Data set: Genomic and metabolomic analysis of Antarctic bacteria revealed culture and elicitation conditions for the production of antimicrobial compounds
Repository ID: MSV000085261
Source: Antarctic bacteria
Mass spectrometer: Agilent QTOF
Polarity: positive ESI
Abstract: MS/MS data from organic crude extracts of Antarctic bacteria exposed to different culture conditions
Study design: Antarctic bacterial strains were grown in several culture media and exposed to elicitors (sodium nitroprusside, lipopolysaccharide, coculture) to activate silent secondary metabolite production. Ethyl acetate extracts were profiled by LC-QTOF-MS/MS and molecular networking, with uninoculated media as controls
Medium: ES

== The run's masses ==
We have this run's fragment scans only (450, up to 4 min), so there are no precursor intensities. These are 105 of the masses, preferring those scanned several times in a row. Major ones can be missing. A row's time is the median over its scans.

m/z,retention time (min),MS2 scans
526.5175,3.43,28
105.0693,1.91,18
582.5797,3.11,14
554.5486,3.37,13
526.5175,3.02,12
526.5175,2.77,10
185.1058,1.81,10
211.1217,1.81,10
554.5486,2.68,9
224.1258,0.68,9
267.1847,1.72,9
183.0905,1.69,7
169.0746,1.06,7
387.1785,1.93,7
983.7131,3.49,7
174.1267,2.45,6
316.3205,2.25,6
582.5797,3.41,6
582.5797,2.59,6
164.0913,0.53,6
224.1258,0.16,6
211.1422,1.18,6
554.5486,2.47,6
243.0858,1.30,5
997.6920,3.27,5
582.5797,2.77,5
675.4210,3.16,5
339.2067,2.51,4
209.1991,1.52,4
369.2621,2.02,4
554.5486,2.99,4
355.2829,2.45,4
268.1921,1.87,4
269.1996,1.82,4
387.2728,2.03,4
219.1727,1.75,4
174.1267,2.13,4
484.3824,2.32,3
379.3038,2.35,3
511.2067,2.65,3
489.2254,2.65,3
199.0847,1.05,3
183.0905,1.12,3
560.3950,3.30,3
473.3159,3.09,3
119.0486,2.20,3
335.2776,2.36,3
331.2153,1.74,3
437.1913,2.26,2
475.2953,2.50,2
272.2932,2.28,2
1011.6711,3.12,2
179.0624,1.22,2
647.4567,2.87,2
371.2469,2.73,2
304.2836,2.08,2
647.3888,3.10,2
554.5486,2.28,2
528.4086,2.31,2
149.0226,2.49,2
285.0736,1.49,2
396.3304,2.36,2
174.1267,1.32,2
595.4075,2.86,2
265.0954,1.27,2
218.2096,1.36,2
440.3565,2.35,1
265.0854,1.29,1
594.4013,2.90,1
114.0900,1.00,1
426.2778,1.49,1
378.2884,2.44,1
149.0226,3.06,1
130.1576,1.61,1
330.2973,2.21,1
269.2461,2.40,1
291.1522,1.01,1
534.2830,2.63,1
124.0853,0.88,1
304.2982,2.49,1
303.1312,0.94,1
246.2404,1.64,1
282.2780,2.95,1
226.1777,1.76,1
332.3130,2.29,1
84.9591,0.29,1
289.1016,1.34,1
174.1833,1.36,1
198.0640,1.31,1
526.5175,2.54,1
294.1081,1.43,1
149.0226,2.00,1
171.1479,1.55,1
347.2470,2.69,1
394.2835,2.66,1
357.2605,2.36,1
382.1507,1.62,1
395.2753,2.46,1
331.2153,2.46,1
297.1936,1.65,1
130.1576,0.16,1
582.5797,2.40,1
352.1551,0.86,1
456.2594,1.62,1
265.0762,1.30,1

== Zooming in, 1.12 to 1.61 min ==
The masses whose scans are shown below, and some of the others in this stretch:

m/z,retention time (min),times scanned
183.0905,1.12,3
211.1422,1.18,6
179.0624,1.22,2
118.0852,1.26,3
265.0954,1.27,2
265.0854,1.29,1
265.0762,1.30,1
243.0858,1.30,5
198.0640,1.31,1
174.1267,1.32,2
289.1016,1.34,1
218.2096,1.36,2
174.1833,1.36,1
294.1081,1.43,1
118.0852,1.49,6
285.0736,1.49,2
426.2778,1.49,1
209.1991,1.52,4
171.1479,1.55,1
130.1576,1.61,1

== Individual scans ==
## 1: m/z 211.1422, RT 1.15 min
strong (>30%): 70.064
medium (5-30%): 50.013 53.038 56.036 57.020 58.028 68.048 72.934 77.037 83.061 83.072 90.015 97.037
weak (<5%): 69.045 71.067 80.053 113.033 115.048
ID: [M+H]+ of C11H18N2O2; a weak lead is Cyclo(proline-leucine), CC(C)CC1NC(=O)C2CCCN2C1=O or something close to it. Estimated probability 0.53. Likely class: Carboxylic acids and derivatives. This scan alone may not settle the call.

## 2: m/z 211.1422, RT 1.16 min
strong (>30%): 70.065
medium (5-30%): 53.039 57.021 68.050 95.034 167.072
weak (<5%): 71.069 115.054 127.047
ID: [M+H]+ of C11H18N2O2; a weak lead is Cyclo(proline-leucine), CC(C)CC1NC(=O)C2CCCN2C1=O or something close to it. Estimated probability 0.57. Likely class: Carboxylic acids and derivatives.

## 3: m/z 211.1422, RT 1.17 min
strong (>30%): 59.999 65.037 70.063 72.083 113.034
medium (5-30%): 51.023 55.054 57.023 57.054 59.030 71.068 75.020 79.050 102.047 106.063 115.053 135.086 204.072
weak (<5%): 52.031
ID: Best ion formula, uncertain: C11H19N2O2+. This scan alone may not settle the call. Much of the strong signal is not assigned to this ion.

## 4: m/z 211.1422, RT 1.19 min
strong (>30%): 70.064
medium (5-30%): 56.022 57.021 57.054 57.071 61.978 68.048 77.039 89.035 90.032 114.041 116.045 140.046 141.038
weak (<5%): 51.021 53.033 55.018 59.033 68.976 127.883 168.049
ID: Ion C11H19N2O2+, likely [M+H]+ of C11H18N2O2; structure open. This scan alone may not settle the call. Estimated probability 0.88.
Candidates for C11H18N2O2 [M+H]+, with the chance of each:
  Cyclo(proline-leucine), CC(C)CC1NC(=O)C2CCCN2C1=O, p=12%
  1-[2-(pyrrolidine-1-carbonyl)pyrrolidin-1-yl]ethanone, CC(=O)N1CCCC1C(=O)N1CCCC1, p=5%
  other, p=83%

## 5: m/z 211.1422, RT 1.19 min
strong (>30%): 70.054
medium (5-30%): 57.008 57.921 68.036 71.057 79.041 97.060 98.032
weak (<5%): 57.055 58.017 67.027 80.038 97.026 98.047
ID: Best ion formula, uncertain: C11H19N2O2+. This scan alone may not settle the call. Estimated probability 0.74.

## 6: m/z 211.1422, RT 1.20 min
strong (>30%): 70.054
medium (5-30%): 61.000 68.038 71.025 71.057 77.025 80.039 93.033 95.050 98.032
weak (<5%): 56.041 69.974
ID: Best ion formula, uncertain: C11H19N2O2+. This scan alone may not settle the call. Estimated probability 0.73.

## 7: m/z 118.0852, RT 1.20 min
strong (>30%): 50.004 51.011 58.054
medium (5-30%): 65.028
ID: The ion is C5H12NO2+. This scan alone may not settle the call.

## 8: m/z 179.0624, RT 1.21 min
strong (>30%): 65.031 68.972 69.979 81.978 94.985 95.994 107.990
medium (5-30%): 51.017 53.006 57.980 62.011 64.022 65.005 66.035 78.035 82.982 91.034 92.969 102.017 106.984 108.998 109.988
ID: Best ion formula, uncertain: C9H11N2S+. This scan alone may not settle the call. Much of the strong signal is not assigned to this ion.

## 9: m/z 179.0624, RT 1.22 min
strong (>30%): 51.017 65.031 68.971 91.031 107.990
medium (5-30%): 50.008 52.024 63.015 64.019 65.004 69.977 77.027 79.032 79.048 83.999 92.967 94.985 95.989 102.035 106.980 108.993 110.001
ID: The ion is C9H11N2S+. This scan alone may not settle the call. Much of the strong signal is not assigned to this ion.

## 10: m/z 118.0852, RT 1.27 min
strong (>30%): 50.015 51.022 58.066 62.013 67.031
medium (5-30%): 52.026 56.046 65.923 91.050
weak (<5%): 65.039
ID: Losses from the precursor: C2H4O2 to 58.066. Peaks explained: 65.039 C5H5+, 58.066 C3H8N+, 51.022 C4H3+. Best ion formula, uncertain: C5H12NO2+. Estimated probability 0.67.

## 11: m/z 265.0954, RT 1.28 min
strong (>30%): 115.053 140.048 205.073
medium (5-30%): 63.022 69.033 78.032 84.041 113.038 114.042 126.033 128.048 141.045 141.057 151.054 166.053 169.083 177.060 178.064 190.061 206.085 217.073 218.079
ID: Ion C16H13N2O2+, likely [M+H]+ of C16H12N2O2; structure open. Estimated probability 0.95.
Candidates for C16H12N2O2 [M+H]+, with the chance of each:
  Perlolyrine, OCc1ccc(-c2nccc3c2[nH]c2ccccc23)o1, p=21%
  2-(1H-indolizino[8,7-b]indol-2-yl)acetic acid, O=C(O)CC1=Cn2ccc3c4ccccc4nc-3c2C1, p=7%
  [2-(9H-pyrido[3,4-b]indol-1-yl)furan-3-yl]methanol, OCc1ccoc1-c1nccc2c1[nH]c1ccccc12, p=3%
  other, p=69%

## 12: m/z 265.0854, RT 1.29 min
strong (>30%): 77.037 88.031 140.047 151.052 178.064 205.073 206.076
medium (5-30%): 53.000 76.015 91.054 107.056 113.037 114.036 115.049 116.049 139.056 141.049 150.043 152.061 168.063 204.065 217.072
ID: Best ion formula, uncertain: C15H14NaO3+. This ion alone may not settle the call. Estimated probability 0.53.

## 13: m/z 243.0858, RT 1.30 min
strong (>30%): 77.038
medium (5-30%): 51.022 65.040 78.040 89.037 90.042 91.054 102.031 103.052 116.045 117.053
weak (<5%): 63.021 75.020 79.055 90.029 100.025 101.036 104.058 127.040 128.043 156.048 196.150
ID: [M+H]+ of C12H10N4O2. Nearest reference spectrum lumichrome, Cc1cc2nc3[nH]c(=O)[nH]c(=O)c3nc2cc1C; the fit is partial, so an isomer is as likely. (Organoheterocyclic compounds > Pteridines and derivatives)

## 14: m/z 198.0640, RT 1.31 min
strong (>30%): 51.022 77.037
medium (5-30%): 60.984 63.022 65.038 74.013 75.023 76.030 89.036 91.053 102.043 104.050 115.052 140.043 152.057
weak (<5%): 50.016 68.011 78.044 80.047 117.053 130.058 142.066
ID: Best ion formula, uncertain: C11H8N3O+. May be an in-source fragment. Estimated probability 0.75.

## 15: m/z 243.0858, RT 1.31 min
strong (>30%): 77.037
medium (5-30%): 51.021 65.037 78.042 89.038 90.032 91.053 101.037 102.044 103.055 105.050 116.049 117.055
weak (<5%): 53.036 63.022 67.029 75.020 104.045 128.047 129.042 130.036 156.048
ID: Diagnostic: 77.037 phenyl. lumichrome, C12H10N4O2, [M+H]+, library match (level 2). SMILES Cc1cc2nc3[nH]c(=O)[nH]c(=O)c3nc2cc1C

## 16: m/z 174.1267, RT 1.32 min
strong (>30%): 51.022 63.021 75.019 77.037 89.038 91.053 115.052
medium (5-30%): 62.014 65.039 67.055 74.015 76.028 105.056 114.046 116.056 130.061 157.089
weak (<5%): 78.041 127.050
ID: Fragments: 91.053 C7H7+, 89.038 C7H5+, 77.037 C6H5+, 51.022 C4H3+. [M+H]+ of C12H15N; best candidate, uncertain: 2,2,4-Trimethyl-1,2-dihydroquinoline, CC1=CC(C)(C)Nc2ccccc21. Estimated probability 0.54.
Candidates for C12H15N [M+H]+, with the chance of each:
  2,2,4-Trimethyl-1,2-dihydroquinoline, CC1=CC(C)(C)Nc2ccccc21, p=54%
  other, p=46%

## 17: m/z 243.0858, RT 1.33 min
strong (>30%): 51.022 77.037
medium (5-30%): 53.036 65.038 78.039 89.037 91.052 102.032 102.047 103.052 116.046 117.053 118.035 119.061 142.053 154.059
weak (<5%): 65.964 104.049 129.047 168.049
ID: Characteristic ions: 77.037 phenyl. [M+H]+ of C12H10N4O2. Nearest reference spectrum lumichrome, [nH]1c(=O)[nH]c(=O)c2nc3cc(C)c(C)cc3nc12; the fit is partial, so an isomer is as likely.

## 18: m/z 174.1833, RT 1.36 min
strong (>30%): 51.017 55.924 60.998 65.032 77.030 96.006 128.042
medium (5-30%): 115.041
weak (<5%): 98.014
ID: Best ion formula, uncertain: C10H24NO+. This scan alone may not settle the call. Much of the strong signal is not assigned to this ion.

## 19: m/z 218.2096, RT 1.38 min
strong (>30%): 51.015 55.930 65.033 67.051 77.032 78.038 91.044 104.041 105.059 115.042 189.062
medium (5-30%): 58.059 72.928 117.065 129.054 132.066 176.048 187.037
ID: Best ion formula, uncertain: C12H28NO2+. This scan alone may not settle the call. Much of the strong signal is not assigned to this ion.

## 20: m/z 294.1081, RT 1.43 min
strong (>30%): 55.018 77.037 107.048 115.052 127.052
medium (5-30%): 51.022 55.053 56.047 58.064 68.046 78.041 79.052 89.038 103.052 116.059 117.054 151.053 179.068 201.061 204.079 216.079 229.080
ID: Small ions: 117.054 C5H9O3+, 58.064 C3H8N+, 55.053 C4H7+, 55.018 C3H3O+. Candidate ion formulas, none certain: C13H16N3O5+, score 0.46.

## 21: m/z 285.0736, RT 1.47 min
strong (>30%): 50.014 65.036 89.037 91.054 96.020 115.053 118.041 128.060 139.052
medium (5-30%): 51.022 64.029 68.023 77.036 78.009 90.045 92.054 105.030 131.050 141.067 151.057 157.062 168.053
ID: Fragments: 115.053 C9H7+, 91.054 C7H7+. Ion C16H13O5+, likely [M+H]+ of C16H12O5; structure open. Estimated probability 0.98.
Candidates for C16H12O5 [M+H]+, with the chance of each:
  Glycitein, COc1cc2c(=O)c(-c3ccc(O)cc3)coc2cc1O, p=27%
  other, p=73%

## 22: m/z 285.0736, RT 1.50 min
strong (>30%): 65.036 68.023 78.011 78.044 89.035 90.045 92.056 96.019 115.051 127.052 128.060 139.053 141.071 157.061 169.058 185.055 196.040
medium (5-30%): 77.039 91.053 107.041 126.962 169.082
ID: The ion is C16H13O5+. Much of the strong signal is not assigned to this ion.

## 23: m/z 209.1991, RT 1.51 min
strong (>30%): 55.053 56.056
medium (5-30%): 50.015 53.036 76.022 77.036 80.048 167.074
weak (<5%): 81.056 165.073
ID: The ion is C13H25N2+. This scan alone may not settle the call. Estimated probability 0.96.

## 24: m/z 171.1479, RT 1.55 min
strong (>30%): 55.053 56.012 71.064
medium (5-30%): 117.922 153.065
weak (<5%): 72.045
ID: Ion C9H19N2O+, likely [M+H]+ of C9H18N2O; structure open. This scan alone may not settle the call. Estimated probability 0.89.

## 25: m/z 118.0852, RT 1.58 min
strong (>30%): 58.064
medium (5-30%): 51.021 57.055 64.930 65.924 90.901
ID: The ion is C5H12NO2+. Estimated probability 0.92.

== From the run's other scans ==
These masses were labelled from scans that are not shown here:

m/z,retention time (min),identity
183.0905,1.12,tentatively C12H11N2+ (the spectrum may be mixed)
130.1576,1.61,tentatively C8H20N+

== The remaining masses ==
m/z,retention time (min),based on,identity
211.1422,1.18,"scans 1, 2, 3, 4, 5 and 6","tentatively Cyclo(proline-leucine) or an isomer, C11H18N2O2 [M+H]+"
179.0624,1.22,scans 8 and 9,tentatively C9H11N2S+ (the spectrum may be mixed)
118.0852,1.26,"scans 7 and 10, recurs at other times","probably C5H12NO2+ (perhaps background, or a peak's tail)"
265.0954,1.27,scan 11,probably C16H12N2O2 [M+H]+
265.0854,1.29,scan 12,tentatively C15H14NaO3+
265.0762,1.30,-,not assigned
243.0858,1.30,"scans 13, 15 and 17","putatively lumichrome, C12H10N4O2 [M+H]+"
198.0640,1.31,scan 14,tentatively C11H8N3O+
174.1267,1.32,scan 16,"tentatively 2,2,4-Trimethyl-1,2-dihydroquinoline, C12H15N [M+H]+, usually a lab contaminant"
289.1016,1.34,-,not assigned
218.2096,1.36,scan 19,tentatively C12H28NO2+ (the spectrum may be mixed)
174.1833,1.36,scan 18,tentatively C10H24NO+ (the spectrum may be mixed)
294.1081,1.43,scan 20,not assigned
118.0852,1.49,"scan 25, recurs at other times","C5H12NO2+ (perhaps background, or a peak's tail)"
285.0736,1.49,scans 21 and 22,probably C16H12O5 [M+H]+
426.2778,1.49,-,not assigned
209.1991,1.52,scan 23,probably C13H25N2+
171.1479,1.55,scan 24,probably C9H18N2O [M+H]+